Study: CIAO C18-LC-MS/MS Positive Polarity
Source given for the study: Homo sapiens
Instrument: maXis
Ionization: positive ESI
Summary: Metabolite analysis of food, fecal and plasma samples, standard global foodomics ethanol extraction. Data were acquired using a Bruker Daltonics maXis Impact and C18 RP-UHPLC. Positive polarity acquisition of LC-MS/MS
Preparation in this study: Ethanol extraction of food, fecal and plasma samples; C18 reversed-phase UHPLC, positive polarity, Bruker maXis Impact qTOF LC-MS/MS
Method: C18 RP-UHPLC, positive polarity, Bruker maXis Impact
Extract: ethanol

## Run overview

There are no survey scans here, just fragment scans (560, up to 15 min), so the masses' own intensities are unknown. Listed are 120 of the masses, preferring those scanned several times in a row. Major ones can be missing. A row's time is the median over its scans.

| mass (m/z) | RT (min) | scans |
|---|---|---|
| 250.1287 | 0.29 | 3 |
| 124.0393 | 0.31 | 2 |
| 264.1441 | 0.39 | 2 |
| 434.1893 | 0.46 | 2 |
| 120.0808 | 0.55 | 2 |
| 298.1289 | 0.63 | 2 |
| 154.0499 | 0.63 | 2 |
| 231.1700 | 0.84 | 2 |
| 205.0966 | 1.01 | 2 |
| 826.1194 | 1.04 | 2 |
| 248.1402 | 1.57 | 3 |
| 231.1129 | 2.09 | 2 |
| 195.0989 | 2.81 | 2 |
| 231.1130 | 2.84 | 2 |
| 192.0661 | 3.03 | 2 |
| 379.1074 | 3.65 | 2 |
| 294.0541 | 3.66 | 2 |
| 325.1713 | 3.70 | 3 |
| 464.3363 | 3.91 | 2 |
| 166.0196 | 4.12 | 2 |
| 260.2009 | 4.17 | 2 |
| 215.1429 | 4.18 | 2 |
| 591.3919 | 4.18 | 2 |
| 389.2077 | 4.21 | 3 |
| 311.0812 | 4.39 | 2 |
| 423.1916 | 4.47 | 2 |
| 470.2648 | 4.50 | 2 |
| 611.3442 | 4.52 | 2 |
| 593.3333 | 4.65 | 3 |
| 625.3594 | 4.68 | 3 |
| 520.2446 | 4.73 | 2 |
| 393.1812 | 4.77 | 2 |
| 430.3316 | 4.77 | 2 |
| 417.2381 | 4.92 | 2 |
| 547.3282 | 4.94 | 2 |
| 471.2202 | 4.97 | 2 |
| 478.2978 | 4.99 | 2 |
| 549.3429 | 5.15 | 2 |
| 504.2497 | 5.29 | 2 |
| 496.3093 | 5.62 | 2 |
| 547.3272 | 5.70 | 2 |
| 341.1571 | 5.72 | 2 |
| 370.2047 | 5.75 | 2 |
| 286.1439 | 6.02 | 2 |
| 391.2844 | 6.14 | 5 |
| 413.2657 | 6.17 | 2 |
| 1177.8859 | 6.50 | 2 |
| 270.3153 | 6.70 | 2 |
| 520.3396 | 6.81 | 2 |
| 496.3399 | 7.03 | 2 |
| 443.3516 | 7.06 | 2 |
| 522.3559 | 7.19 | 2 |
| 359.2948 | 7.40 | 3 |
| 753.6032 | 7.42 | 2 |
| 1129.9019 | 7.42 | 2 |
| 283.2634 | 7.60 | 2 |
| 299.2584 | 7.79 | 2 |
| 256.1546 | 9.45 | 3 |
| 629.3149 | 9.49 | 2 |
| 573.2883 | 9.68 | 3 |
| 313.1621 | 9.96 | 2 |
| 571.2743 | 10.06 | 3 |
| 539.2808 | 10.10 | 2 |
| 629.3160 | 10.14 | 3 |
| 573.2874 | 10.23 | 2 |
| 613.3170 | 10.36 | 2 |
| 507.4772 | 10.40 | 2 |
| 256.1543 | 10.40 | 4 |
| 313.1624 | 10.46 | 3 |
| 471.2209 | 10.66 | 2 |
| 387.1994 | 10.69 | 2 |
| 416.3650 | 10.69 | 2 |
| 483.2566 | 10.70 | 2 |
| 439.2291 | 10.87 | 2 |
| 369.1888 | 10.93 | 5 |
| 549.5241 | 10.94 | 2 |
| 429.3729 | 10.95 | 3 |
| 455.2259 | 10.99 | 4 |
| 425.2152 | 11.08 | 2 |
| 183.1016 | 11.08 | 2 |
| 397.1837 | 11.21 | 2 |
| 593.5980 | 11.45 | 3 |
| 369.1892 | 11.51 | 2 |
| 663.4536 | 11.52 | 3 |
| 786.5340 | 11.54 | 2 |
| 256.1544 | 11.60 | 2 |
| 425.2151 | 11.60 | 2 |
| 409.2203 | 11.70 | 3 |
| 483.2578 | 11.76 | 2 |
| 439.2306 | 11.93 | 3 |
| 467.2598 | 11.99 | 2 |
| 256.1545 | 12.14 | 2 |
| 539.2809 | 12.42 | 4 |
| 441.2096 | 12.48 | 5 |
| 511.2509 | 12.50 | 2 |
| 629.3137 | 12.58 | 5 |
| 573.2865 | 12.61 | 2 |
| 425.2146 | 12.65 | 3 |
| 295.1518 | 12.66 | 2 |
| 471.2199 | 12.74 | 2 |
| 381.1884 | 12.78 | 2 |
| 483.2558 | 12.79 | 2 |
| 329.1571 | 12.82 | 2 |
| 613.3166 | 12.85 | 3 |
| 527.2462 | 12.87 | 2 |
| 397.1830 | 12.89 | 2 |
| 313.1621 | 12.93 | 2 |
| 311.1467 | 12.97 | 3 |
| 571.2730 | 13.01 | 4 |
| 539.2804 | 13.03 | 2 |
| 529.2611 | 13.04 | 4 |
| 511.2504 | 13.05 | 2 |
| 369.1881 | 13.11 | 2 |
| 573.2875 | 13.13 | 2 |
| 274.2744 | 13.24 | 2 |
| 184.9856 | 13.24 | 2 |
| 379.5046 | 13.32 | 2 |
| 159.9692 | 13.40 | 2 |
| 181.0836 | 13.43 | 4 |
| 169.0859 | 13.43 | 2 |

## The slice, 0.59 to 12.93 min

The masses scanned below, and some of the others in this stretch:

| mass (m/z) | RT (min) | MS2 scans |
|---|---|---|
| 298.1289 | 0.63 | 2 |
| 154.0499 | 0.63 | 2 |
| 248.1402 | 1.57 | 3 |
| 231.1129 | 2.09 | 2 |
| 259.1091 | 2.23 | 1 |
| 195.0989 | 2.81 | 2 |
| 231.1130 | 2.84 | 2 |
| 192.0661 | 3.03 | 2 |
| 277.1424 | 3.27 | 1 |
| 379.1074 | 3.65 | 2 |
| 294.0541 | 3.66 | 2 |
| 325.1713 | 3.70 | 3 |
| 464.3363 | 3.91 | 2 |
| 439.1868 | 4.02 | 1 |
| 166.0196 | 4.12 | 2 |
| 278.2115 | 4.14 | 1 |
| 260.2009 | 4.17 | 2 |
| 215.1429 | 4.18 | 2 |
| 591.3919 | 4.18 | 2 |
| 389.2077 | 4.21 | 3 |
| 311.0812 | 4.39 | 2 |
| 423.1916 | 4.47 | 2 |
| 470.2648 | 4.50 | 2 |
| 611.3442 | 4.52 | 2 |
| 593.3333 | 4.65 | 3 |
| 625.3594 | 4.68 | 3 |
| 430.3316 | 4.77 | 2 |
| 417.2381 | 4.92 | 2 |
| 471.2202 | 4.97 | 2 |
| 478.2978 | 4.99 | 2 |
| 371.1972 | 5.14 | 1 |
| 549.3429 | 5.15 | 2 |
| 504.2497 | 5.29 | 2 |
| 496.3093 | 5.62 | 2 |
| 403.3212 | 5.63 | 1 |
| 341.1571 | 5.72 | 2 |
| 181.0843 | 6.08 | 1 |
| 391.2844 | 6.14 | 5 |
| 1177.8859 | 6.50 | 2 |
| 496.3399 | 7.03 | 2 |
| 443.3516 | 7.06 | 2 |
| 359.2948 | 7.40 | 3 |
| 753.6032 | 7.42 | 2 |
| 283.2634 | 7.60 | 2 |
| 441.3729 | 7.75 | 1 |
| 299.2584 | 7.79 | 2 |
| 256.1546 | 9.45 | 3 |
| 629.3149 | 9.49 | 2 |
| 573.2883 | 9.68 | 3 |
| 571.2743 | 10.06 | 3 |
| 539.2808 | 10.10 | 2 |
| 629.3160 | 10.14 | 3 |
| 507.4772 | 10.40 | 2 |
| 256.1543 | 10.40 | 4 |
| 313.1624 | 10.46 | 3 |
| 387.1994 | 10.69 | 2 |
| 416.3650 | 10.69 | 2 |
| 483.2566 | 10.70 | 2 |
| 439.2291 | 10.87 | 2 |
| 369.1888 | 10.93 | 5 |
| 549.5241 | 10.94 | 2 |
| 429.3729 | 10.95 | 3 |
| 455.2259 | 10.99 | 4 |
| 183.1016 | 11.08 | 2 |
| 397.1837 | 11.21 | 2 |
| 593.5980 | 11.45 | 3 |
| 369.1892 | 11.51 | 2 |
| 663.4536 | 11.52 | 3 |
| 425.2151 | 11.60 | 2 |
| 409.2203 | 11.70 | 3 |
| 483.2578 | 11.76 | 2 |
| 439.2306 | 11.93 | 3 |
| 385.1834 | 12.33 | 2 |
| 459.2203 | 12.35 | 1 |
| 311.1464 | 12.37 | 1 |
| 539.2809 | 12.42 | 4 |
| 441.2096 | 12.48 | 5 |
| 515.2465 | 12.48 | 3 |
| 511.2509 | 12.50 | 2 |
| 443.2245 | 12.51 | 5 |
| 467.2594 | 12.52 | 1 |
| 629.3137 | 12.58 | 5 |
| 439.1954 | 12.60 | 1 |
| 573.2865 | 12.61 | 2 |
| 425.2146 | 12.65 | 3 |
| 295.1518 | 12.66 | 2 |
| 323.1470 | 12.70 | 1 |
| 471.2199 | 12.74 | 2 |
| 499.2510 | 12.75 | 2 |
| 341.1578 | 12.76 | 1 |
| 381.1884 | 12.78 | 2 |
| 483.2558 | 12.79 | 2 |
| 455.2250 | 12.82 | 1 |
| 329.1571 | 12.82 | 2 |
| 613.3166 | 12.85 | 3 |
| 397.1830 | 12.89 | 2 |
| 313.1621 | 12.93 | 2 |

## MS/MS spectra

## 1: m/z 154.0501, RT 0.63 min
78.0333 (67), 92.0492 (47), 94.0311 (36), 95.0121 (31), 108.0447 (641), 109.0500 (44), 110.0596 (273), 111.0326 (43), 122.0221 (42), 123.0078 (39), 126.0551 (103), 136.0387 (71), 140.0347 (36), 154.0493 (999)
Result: Ion C7H8NO3+, likely [M+H]+ of C7H7NO3; structure open. (p = 0.98).
Fragment ions:
- m/z 78.0333 C5H4N+
- m/z 92.0492 C6H6N+
- m/z 95.0121 C5H3O2+
- m/z 108.0447 C6H6NO+
- m/z 110.0596 C6H8NO+
- m/z 126.0551 C6H8NO2+
- m/z 136.0387 C7H6NO2+
- m/z 140.0347 C6H6NO3+
- m/z 154.0493 C7H8NO3+ (precursor)
Structure candidates for C7H7NO3 [M+H]+, most likely first:
- 1-Methyl-6-oxo-1,6-dihydropyridine-3-carboxylic acid, Cn1cc(C(=O)O)ccc1=O, p=18%
- not listed, p=82%

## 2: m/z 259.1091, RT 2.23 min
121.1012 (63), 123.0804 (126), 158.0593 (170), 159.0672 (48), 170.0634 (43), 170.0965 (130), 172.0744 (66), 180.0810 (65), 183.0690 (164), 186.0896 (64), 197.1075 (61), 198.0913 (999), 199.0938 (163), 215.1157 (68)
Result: Ion C14H15N2O3+, likely [M+H]+ of C14H14N2O3; structure open. (p = 0.95).
Fragment ions:
- m/z 158.0593 C10H8NO+
- m/z 170.0965 C12H12N+
- m/z 180.0810 C13H10N+
- m/z 197.1075 C13H13N2+
- m/z 198.0913 C13H12NO+
Structure candidates for C14H14N2O3 [M+H]+, most likely first:
- O=C(O)c1nc2ccccc2c(O)c1C1CCCN1, p=10%
- not listed, p=90%

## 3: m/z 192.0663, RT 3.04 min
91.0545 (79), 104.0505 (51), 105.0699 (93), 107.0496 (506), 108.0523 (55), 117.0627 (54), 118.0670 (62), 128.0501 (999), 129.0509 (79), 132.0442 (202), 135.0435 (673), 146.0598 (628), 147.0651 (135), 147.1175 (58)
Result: [M+H]+ of C10H9NO3, probably (2-oxo-2,3-dihydro-1H-indol-3-yl)acetic acid, O=C(O)CC1C(O)=Nc2ccccc21. (p = 0.82).
Fragment ions:
- m/z 91.0545 C7H7+ benzyl/tropylium
- m/z 104.0505 C7H6N+
- m/z 105.0699 C8H9+
- m/z 107.0496 C7H7O+
- m/z 128.0501 C9H6N+
- m/z 132.0442 C8H6NO+ (piece *C1C(O)=Nc2ccccc21)
- m/z 135.0435 C8H7O2+
- m/z 146.0598 C9H8NO+
Structure candidates for C10H9NO3 [M+H]+, most likely first:
- (2-oxo-2,3-dihydro-1H-indol-3-yl)acetic acid, O=C(O)CC1C(O)=Nc2ccccc21, p=82%
- not listed, p=18%

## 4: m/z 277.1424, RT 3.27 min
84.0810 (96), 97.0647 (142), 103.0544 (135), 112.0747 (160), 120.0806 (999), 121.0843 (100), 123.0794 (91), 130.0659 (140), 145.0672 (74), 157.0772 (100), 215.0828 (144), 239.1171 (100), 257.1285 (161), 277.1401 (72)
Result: Small ions: 120.0806 C8H10N+, 103.0544 C8H7+, 97.0647 C6H9O+, 84.0810 C5H10N+. Commonly read as 120.0806 (phenylalanine immonium), though other structures fit.

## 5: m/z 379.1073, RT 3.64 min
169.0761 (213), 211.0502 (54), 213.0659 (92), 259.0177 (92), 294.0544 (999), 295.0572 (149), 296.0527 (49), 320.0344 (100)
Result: Level 2: Torasemidecarboxylic acid | C16H18N4O5S | [M+H]+ | CC(C)NC(=O)NS(=O)(=O)c1cnccc1Nc1cccc(C(=O)O)c1.
Fragment ions:
- m/z 259.0177 C12H7N2O3S+
- m/z 294.0544 C12H12N3O4S+ (piece *NS(=O)(=O)c1cnccc1Nc1cccc(C(=O)O)c1)
- m/z 320.0344 C13H10N3O5S+ (piece *C(=O)NS(=O)(=O)c1cnccc1Nc1cccc(C(=O)O)c1)

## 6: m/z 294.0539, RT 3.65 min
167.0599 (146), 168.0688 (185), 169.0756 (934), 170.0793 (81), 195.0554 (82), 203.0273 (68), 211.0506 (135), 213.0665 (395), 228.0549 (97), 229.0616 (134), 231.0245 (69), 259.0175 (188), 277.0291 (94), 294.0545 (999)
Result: The ion is C12H12N3O4S+. (p = 0.98).
Fragment ions:
- m/z 167.0599 C11H7N2+
- m/z 168.0688 C11H8N2+•
- m/z 169.0756 C11H9N2+
- m/z 195.0554 C12H7N2O+
- m/z 203.0273 C10H7N2OS+
- m/z 211.0506 C12H7N2O2+
- m/z 213.0665 C12H9N2O2+
- m/z 229.0616 C12H9N2O3+
- m/z 259.0175 C12H7N2O3S+
- m/z 294.0545 C12H12N3O4S+ (precursor)

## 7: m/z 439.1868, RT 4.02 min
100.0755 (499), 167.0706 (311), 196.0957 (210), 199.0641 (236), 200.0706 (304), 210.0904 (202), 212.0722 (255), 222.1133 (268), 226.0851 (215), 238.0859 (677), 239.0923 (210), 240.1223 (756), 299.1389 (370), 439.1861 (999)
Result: Ion C24H27N2O6+, likely [M+H]+ of C24H26N2O6; structure open. (p = 0.95). Likely class: Indoles and derivatives.
Fragment ions:
- m/z 100.0755 C5H10NO+
- m/z 167.0706 C9H11O3+
- m/z 200.0706 C12H10NO2+
- m/z 222.1133 C12H16NO3+
- m/z 238.0859 C15H12NO2+
- m/z 239.0923 C12H15O5+
- m/z 240.1223 C12H18NO4+
- m/z 299.1389 C17H19N2O3+
- m/z 439.1861 C24H27N2O6+ (precursor)

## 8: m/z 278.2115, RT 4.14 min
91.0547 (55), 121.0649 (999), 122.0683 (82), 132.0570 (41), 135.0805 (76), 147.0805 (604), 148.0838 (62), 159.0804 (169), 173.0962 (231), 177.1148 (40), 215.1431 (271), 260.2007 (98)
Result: Venlafaxine, C17H27NO2, [M+H]+, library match (level 2). SMILES COc1ccc(C(CN(C)C)C2(O)CCCCC2)cc1.
Fragment ions:
- m/z 121.0649 C8H9O+
- m/z 135.0805 C9H11O+
- m/z 147.0805 C10H11O+
- m/z 215.1431 C15H19O+
- m/z 260.2007 C17H26NO+

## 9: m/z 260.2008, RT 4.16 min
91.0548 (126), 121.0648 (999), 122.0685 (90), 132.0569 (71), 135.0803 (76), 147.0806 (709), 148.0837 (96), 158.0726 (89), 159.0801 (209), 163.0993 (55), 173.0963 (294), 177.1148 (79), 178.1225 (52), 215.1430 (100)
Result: Elutes with scan 8, and the two masses fit one molecule, C17H27NO2, as [M+H]+ there and [M+H-H2O]+ here. The ion is then C17H26NO+.
Fragment ions:
- m/z 91.0548 C7H7+
- m/z 121.0648 C8H9O+
- m/z 135.0803 C9H11O+
- m/z 147.0806 C10H11O+
- m/z 159.0801 C11H11O+
- m/z 173.0963 C12H13O+
- m/z 178.1225 C11H16NO+
- m/z 215.1430 C15H19O+

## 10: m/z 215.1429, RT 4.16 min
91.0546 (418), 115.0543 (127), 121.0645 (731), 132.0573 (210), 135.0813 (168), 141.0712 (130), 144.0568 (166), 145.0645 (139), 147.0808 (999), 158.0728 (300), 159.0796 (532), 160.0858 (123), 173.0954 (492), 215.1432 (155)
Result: The ion is C15H19O+. (p = 1.00).
Fragment ions:
- m/z 91.0546 C7H7+
- m/z 115.0543 C9H7+
- m/z 121.0645 C8H9O+
- m/z 132.0573 C9H8O+•
- m/z 135.0813 C9H11O+
- m/z 144.0568 C10H8O+•
- m/z 145.0645 C10H9O+
- m/z 147.0808 C10H11O+
- m/z 158.0728 C11H10O+•
- m/z 159.0796 C11H11O+
- m/z 173.0954 C12H13O+
- m/z 215.1432 C15H19O+ (precursor)

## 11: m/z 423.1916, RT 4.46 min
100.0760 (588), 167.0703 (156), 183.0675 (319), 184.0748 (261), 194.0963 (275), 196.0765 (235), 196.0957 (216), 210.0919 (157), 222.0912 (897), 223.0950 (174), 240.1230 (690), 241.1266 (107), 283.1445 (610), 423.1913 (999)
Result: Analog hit: Carvedilol | COc1ccccc1OCCNCC(O)COc1cccc2[nH]c3ccccc3c12 | [M+H]+ | delta +15.9949 | +O. 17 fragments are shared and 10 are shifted. Formula C24H26N2O5, [M+H]+. The formula is firmer than the structure.
Fragment ions:
- m/z 100.0760 C5H10NO+
- m/z 167.0703 C9H11O3+
- m/z 183.0675 C12H9NO+•
- m/z 184.0748 C12H10NO+
- m/z 194.0963 C14H12N+
- m/z 196.0765 C13H10NO+
- m/z 210.0919 C14H12NO+
- m/z 222.0912 C15H12NO+
- m/z 240.1230 C12H18NO4+
- m/z 283.1445 C17H19N2O2+
- m/z 423.1913 C24H27N2O5+ (precursor)

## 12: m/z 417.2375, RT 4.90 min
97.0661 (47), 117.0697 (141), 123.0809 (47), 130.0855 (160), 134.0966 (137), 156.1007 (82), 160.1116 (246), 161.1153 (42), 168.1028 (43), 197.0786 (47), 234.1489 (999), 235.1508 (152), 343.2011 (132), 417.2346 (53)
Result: [M+H]+ of C23H32N2O5; a weak lead is ramipril, CCOC(=O)C(CCc1ccccc1)NC(C)C(=O)N1C(C(=O)O)CC2CCCC21 or something close to it. (p = 0.63). Likely class: Carboxylic acids and derivatives.
Fragment ions:
- m/z 117.0697 C9H9+
- m/z 130.0855 C6H12NO2+
- m/z 134.0966 C9H12N+
- m/z 160.1116 C11H14N+
- m/z 168.1028 C9H14NO2+
- m/z 234.1489 C14H20NO2+
- m/z 343.2011 C20H27N2O3+
- m/z 417.2346 C23H33N2O5+ (precursor)

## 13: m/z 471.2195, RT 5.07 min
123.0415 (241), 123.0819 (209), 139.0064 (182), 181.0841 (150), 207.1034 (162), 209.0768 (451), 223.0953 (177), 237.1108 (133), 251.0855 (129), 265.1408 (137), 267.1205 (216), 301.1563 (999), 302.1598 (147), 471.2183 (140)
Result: Best formula C20H31FN6O4S as [M+H]+; not identified further.
Fragment ions:
- m/z 265.1408 C11H17N6O2+
- m/z 301.1563 C14H22FN2O4+
- m/z 471.2183 C20H32FN6O4S+ (precursor)

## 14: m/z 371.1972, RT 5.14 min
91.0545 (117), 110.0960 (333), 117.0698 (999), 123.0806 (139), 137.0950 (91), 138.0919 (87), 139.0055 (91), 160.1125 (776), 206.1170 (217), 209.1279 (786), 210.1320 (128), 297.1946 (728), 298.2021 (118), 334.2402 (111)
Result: The ion is C21H27N2O4+. (p = 1.00).
Fragment ions:
- m/z 91.0545 C7H7+
- m/z 110.0960 C7H12N+
- m/z 117.0698 C9H9+
- m/z 138.0919 C8H12NO+
- m/z 160.1125 C11H14N+
- m/z 206.1170 C12H16NO2+
- m/z 209.1279 C11H17N2O2+

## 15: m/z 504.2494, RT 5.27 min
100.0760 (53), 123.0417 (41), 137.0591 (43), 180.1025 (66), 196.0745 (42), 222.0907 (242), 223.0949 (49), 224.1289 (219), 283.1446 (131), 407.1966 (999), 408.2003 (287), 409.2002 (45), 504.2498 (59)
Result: Ion C29H34N3O5+, likely [M+H]+ of C29H33N3O5; structure open. (p = 0.96).
Fragment ions:
- m/z 100.0760 C5H10NO+
- m/z 180.1025 C10H14NO2+
- m/z 222.0907 C15H12NO+
- m/z 224.1289 C12H18NO3+
- m/z 283.1446 C17H19N2O2+
- m/z 407.1966 C24H27N2O4+
- m/z 504.2498 C29H34N3O5+ (precursor)
Structure candidates for C29H33N3O5 [M+H]+, most likely first:
- COc1ccccc1OCCNCC(COc1cccc2[nH]c3ccccc3c12)OC(=O)C1CCCN1 (in silico), p=9%
- COc1ccccc1OCCN(CC(O)COc1cccc2[nH]c3ccccc3c12)C(=O)C1CCCN1 (in silico), p=8%
- not listed, p=83%

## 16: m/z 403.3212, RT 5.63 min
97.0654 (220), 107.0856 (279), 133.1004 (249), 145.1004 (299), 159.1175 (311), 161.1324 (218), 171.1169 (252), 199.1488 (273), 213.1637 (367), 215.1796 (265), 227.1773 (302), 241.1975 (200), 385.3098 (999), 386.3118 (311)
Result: The ion is C26H43O3+. (p = 1.00). Likely class: Steroids and steroid derivatives.
Fragment ions:
- m/z 97.0654 C6H9O+
- m/z 107.0856 C8H11+
- m/z 133.1004 C10H13+
- m/z 145.1004 C11H13+
- m/z 159.1175 C12H15+
- m/z 161.1324 C12H17+
- m/z 171.1169 C13H15+
- m/z 199.1488 C15H19+
- m/z 213.1637 C16H21+
- m/z 215.1796 C16H23+
- m/z 385.3098 C26H41O2+

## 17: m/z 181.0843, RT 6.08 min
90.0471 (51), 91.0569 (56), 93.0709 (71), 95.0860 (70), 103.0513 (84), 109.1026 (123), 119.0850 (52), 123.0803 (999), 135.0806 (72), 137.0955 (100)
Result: Losses from the precursor: CO2 to 137.0955. Small ions: 135.0806 C9H11O+, 95.0860 C7H11+.

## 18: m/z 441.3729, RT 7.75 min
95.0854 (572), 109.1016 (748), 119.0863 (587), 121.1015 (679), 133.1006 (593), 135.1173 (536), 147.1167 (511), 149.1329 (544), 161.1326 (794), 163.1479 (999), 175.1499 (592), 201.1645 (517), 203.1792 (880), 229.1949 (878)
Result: The ion is C30H49O2+. (p = 1.00).
Fragment ions:
- m/z 95.0854 C7H11+
- m/z 109.1016 C8H13+
- m/z 119.0863 C9H11+
- m/z 121.1015 C9H13+
- m/z 133.1006 C10H13+
- m/z 135.1173 C10H15+
- m/z 147.1167 C11H15+
- m/z 149.1329 C11H17+
- m/z 161.1326 C12H17+
- m/z 163.1479 C12H19+
- m/z 201.1645 C15H21+
- m/z 203.1792 C15H23+
- m/z 229.1949 C17H25+

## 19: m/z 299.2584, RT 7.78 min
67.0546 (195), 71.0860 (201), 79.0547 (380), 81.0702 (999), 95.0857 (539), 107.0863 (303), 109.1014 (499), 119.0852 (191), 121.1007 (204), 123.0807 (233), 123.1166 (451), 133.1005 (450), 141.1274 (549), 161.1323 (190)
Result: The ion is C18H35O3+. (p = 1.00).
Fragment ions:
- m/z 67.0546 C5H7+
- m/z 71.0860 C5H11+
- m/z 79.0547 C6H7+
- m/z 81.0702 C6H9+
- m/z 95.0857 C7H11+
- m/z 107.0863 C8H11+
- m/z 109.1014 C8H13+
- m/z 119.0852 C9H11+
- m/z 121.1007 C9H13+
- m/z 123.1166 C9H15+
- m/z 133.1005 C10H13+
- m/z 141.1274 C9H17O+
- m/z 161.1323 C12H17+

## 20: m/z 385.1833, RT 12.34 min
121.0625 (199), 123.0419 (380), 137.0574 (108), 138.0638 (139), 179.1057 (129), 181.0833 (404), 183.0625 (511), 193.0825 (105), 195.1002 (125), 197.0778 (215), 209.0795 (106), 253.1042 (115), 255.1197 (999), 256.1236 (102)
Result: Best ion formula, uncertain: C17H30NaO8+. (p = 0.60).
Fragment ions:
- m/z 121.0625 C6H10NaO+
- m/z 183.0625 C7H12NaO4+
- m/z 253.1042 C11H18NaO5+

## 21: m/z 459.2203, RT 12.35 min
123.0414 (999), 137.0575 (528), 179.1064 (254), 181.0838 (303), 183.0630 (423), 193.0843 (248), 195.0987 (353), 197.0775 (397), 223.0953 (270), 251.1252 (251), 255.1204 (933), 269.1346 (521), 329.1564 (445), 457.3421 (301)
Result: No confident match or formula.

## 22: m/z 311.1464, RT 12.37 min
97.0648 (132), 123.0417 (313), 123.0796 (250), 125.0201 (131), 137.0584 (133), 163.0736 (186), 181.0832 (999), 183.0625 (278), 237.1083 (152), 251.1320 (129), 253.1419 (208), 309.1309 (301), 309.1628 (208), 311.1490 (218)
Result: Best ion formula, uncertain: C14H24NaO6+. This spectrum alone may not be enough to confirm it. (p = 0.66).
Fragment ions:
- m/z 97.0648 C6H9O+
- m/z 125.0201 C4H6NaO3+
- m/z 163.0736 C8H12NaO2+
- m/z 183.0625 C7H12NaO4+
- m/z 253.1419 C12H22NaO4+
- m/z 311.1490 C14H24NaO6+ (precursor)

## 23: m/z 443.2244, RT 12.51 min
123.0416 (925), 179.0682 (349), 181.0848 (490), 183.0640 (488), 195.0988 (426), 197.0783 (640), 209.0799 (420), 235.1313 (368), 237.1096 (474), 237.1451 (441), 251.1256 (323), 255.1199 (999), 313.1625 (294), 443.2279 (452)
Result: Best ion formula, uncertain: C20H36NaO9+. A better scan would help confirm this. (p = 0.65).
Fragment ions:
- m/z 235.1313 C12H20NaO3+
- m/z 251.1256 C12H20NaO4+
- m/z 313.1625 C14H26NaO6+
- m/z 443.2279 C20H36NaO9+ (precursor)

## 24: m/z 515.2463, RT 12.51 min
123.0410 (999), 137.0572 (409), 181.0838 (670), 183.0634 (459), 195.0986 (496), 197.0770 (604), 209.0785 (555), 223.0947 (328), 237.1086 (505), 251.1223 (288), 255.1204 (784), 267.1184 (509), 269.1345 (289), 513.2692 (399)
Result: Best ion formula, uncertain: C21H35N6O9+. This spectrum alone may not be enough to confirm it. (p = 0.71).
Fragment ions:
- m/z 223.0947 C8H11N6O2+
- m/z 267.1184 C9H19N2O7+
- m/z 269.1345 C9H21N2O7+

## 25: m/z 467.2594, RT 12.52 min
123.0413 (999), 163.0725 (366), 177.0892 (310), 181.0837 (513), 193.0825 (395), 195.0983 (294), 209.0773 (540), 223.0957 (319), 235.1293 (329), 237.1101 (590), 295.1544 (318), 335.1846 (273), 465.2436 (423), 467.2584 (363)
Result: Unknown.

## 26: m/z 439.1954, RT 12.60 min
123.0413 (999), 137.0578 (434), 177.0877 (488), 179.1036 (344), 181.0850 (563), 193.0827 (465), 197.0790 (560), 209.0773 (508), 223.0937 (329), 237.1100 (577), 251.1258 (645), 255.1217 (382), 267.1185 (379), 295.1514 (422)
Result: Not annotated.

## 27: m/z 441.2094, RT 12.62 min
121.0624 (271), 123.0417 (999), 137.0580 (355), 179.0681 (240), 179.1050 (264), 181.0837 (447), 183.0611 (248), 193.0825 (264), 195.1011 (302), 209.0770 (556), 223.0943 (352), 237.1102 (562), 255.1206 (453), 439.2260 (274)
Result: Not annotated.

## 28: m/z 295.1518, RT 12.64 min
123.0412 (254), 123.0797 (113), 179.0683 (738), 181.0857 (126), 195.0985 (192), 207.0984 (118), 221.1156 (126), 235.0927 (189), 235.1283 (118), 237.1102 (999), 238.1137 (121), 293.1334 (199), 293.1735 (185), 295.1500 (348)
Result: Best ion formula, uncertain: C14H24NaO5+. (p = 0.80).
Fragment ions:
- m/z 207.0984 C10H16NaO3+
- m/z 221.1156 C11H18NaO3+
- m/z 295.1500 C14H24NaO5+ (precursor)
Structure candidates for C14H24O5 [M+Na]+, most likely first:
- 1,2-bis[(4S)-2,2-dimethyl-1,3-dioxolan-4-yl]but-3-en-2-ol, C=CC(O)(CC1COC(C)(C)O1)C1COC(C)(C)O1, p=16%
- not listed, p=84%

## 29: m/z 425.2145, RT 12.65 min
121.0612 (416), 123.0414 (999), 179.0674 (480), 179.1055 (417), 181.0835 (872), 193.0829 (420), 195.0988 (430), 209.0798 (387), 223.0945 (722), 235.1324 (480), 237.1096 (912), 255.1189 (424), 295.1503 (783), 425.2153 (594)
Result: Ion C20H34NaO8+, likely [M+Na]+ of C20H34O8; structure open. (p = 0.88).
Fragment ions:
- m/z 193.0829 C9H14NaO3+
- m/z 223.0945 C10H16NaO4+
- m/z 235.1324 C14H19O3+
- m/z 425.2153 C20H34NaO8+ (precursor)

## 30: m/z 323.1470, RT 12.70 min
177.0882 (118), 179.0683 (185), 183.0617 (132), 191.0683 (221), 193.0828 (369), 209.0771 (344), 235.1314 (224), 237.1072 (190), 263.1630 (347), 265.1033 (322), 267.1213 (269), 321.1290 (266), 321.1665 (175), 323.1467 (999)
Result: The ion is C15H24NaO6+. A better scan would help confirm this.

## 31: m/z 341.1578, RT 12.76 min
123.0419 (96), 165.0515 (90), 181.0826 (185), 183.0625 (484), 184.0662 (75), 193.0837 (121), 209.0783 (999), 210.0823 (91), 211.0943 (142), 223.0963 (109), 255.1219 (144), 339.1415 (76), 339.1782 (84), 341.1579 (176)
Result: Best ion formula, uncertain: C15H26NaO7+. Another ion of the same compound would help confirm this. (p = 0.66).
Fragment ions:
- m/z 165.0515 C7H10NaO3+
- m/z 183.0625 C7H12NaO4+
- m/z 193.0837 C9H14NaO3+
- m/z 211.0943 C9H16NaO4+
- m/z 223.0963 C12H15O4+
- m/z 341.1579 C15H26NaO7+ (precursor)

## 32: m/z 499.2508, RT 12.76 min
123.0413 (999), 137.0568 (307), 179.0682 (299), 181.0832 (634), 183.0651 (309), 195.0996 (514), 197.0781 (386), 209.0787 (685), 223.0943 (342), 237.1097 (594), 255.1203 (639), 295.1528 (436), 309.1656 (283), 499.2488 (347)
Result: No confident match or formula.

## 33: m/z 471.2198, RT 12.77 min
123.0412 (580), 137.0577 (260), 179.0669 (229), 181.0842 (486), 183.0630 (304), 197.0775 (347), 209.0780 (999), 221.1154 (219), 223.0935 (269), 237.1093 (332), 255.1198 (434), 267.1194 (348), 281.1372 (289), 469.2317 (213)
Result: Best ion formula, uncertain: C21H36NaO10+. Another ion of the same compound would help confirm this. (p = 0.55).
Fragment ions:
- m/z 183.0630 C7H12NaO4+
- m/z 221.1154 C11H18NaO3+
- m/z 223.0935 C10H16NaO4+

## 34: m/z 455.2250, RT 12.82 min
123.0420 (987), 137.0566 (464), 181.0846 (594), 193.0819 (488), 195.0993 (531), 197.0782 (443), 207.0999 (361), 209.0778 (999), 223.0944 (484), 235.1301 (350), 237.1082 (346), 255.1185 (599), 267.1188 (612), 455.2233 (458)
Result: Ion C21H36NaO9+, likely [M+Na]+ of C21H36O9; structure open. (p = 0.88).
Fragment ions:
- m/z 207.0999 C10H16NaO3+
- m/z 223.0944 C10H16NaO4+
- m/z 235.1301 C12H20NaO3+
- m/z 455.2233 C21H36NaO9+ (precursor)

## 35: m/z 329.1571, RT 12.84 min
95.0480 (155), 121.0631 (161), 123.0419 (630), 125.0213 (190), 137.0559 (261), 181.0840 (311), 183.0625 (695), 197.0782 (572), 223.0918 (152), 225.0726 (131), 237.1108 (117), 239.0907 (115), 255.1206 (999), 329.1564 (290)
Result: Tentative formulas, best first: C14H26NaO7+, score 0.12.

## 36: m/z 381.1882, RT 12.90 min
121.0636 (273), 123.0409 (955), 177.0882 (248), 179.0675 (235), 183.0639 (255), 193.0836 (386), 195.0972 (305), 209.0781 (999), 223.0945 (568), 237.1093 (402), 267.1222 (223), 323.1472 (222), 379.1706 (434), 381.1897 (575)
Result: Ion C18H30NaO7+, likely [M+Na]+ of C18H30O7; structure open. A better scan would help confirm this. (p = 0.90).
Fragment ions:
- m/z 177.0882 C9H14NaO2+
- m/z 183.0639 C7H12NaO4+
- m/z 193.0836 C9H14NaO3+
- m/z 223.0945 C10H16NaO4+
- m/z 267.1222 C14H19O5+
- m/z 323.1472 C15H24NaO6+
- m/z 381.1897 C18H30NaO7+ (precursor)

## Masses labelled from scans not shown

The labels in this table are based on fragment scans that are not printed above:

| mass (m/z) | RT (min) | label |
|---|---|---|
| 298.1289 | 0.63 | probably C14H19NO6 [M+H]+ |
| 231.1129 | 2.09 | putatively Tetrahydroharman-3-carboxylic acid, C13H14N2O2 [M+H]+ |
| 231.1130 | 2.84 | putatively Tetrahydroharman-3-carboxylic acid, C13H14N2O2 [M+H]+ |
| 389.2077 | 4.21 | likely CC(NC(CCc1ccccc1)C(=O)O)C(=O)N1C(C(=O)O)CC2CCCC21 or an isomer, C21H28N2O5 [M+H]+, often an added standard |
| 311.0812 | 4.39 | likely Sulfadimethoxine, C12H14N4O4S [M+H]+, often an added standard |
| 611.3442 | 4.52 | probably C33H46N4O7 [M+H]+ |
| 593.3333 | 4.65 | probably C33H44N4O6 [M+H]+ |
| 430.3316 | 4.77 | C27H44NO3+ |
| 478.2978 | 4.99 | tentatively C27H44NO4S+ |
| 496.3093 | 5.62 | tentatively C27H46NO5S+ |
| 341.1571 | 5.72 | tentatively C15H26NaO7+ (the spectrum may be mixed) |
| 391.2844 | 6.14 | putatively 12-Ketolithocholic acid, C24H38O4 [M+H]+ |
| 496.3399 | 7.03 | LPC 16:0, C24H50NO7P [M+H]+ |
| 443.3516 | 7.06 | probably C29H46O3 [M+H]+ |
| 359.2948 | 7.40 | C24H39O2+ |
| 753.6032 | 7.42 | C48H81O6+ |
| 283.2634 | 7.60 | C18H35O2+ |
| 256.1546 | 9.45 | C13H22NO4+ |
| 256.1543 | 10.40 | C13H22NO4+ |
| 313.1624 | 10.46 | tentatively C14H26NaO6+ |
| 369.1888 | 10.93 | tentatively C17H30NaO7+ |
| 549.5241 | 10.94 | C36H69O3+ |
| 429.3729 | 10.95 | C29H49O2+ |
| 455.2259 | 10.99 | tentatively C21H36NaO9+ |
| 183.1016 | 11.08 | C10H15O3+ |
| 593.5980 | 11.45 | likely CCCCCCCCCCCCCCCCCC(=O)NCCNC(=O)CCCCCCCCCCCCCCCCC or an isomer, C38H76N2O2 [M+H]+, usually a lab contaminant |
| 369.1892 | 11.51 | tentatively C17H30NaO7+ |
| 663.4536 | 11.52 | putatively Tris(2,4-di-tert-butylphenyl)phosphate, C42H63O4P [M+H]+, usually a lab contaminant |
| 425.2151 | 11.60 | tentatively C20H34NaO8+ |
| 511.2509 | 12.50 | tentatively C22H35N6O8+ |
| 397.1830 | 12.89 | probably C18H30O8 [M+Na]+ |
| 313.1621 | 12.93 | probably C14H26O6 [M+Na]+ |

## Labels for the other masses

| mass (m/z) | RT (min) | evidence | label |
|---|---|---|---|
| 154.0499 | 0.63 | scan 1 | probably C7H7NO3 [M+H]+ |
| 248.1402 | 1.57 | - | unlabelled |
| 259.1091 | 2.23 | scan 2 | probably C14H14N2O3 [M+H]+ |
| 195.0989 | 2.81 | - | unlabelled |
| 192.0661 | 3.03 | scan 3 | likely (2-oxo-2,3-dihydro-1H-indol-3-yl)acetic acid, C10H9NO3 [M+H]+ |
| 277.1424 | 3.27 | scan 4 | unlabelled |
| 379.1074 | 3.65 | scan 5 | putatively Torasemidecarboxylic acid, C16H18N4O5S [M+H]+ |
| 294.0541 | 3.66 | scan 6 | C12H12N3O4S+ |
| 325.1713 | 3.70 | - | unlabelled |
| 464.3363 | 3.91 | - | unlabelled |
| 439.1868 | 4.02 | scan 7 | probably C24H26N2O6 [M+H]+ |
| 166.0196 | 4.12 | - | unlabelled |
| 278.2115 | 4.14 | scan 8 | putatively Venlafaxine, C17H27NO2 [M+H]+ |
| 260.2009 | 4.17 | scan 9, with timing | probably [M+H-H2O]+ of the molecule that gives 278.2115 (putatively Venlafaxine) |
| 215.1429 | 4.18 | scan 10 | C15H19O+ |
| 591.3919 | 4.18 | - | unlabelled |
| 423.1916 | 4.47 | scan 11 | probably C24H26N2O5 [M+H]+ |
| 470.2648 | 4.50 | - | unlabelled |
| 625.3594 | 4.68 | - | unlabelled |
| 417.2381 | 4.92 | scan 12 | tentatively ramipril or an isomer, C23H32N2O5 [M+H]+ |
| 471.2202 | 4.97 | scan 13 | probably C20H31FN6O4S [M+H]+ |
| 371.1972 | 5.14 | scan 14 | C21H27N2O4+ |
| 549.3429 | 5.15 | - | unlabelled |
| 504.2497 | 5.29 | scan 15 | probably C29H33N3O5 [M+H]+ |
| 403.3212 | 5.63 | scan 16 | C26H43O3+ |
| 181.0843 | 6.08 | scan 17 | unlabelled |
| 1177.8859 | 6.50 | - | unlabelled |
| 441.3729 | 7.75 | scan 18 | C30H49O2+ |
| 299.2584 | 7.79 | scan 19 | C18H35O3+ |
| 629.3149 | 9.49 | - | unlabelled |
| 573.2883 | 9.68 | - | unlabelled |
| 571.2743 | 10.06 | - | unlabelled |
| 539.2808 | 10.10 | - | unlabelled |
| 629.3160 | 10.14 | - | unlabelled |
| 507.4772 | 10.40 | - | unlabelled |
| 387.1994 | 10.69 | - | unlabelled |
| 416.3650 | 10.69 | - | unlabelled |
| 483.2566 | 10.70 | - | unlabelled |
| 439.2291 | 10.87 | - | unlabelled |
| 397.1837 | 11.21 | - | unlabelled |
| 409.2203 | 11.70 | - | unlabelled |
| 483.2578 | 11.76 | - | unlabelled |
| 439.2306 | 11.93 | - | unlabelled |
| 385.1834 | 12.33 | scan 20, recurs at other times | tentatively C17H30NaO8+ (perhaps background, or a peak's tail) |
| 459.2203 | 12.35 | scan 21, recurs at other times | unlabelled (perhaps background, or a peak's tail) |
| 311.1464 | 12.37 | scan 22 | tentatively C14H24NaO6+ |
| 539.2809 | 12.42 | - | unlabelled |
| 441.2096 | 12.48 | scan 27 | unlabelled |
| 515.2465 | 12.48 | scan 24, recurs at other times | tentatively C21H35N6O9+ (perhaps background, or a peak's tail) |
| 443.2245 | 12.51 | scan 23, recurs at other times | tentatively C20H36NaO9+ (perhaps background, or a peak's tail) |
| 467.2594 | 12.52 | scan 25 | unlabelled |
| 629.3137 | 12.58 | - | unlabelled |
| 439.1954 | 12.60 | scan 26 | unlabelled |
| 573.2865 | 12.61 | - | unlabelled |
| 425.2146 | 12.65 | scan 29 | probably C20H34O8 [M+Na]+ |
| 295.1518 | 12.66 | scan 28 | tentatively C14H24NaO5+ |
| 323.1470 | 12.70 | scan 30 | probably C15H24NaO6+ |
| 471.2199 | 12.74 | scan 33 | tentatively C21H36NaO10+ |
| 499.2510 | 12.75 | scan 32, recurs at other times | unlabelled (perhaps background, or a peak's tail) |
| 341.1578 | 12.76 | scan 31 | tentatively C15H26NaO7+ |
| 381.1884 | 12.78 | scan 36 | probably C18H30O7 [M+Na]+ |
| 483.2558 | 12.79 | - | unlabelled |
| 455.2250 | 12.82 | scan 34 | probably C21H36O9 [M+Na]+ |
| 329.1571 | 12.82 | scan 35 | unlabelled |
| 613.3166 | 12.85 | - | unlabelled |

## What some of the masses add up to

- At 4.14 min, 2 masses probably come from one molecule, putatively Venlafaxine (C17H27NO2): 278.2115 [M+H]+ and 260.2009 [M+H-H2O]+.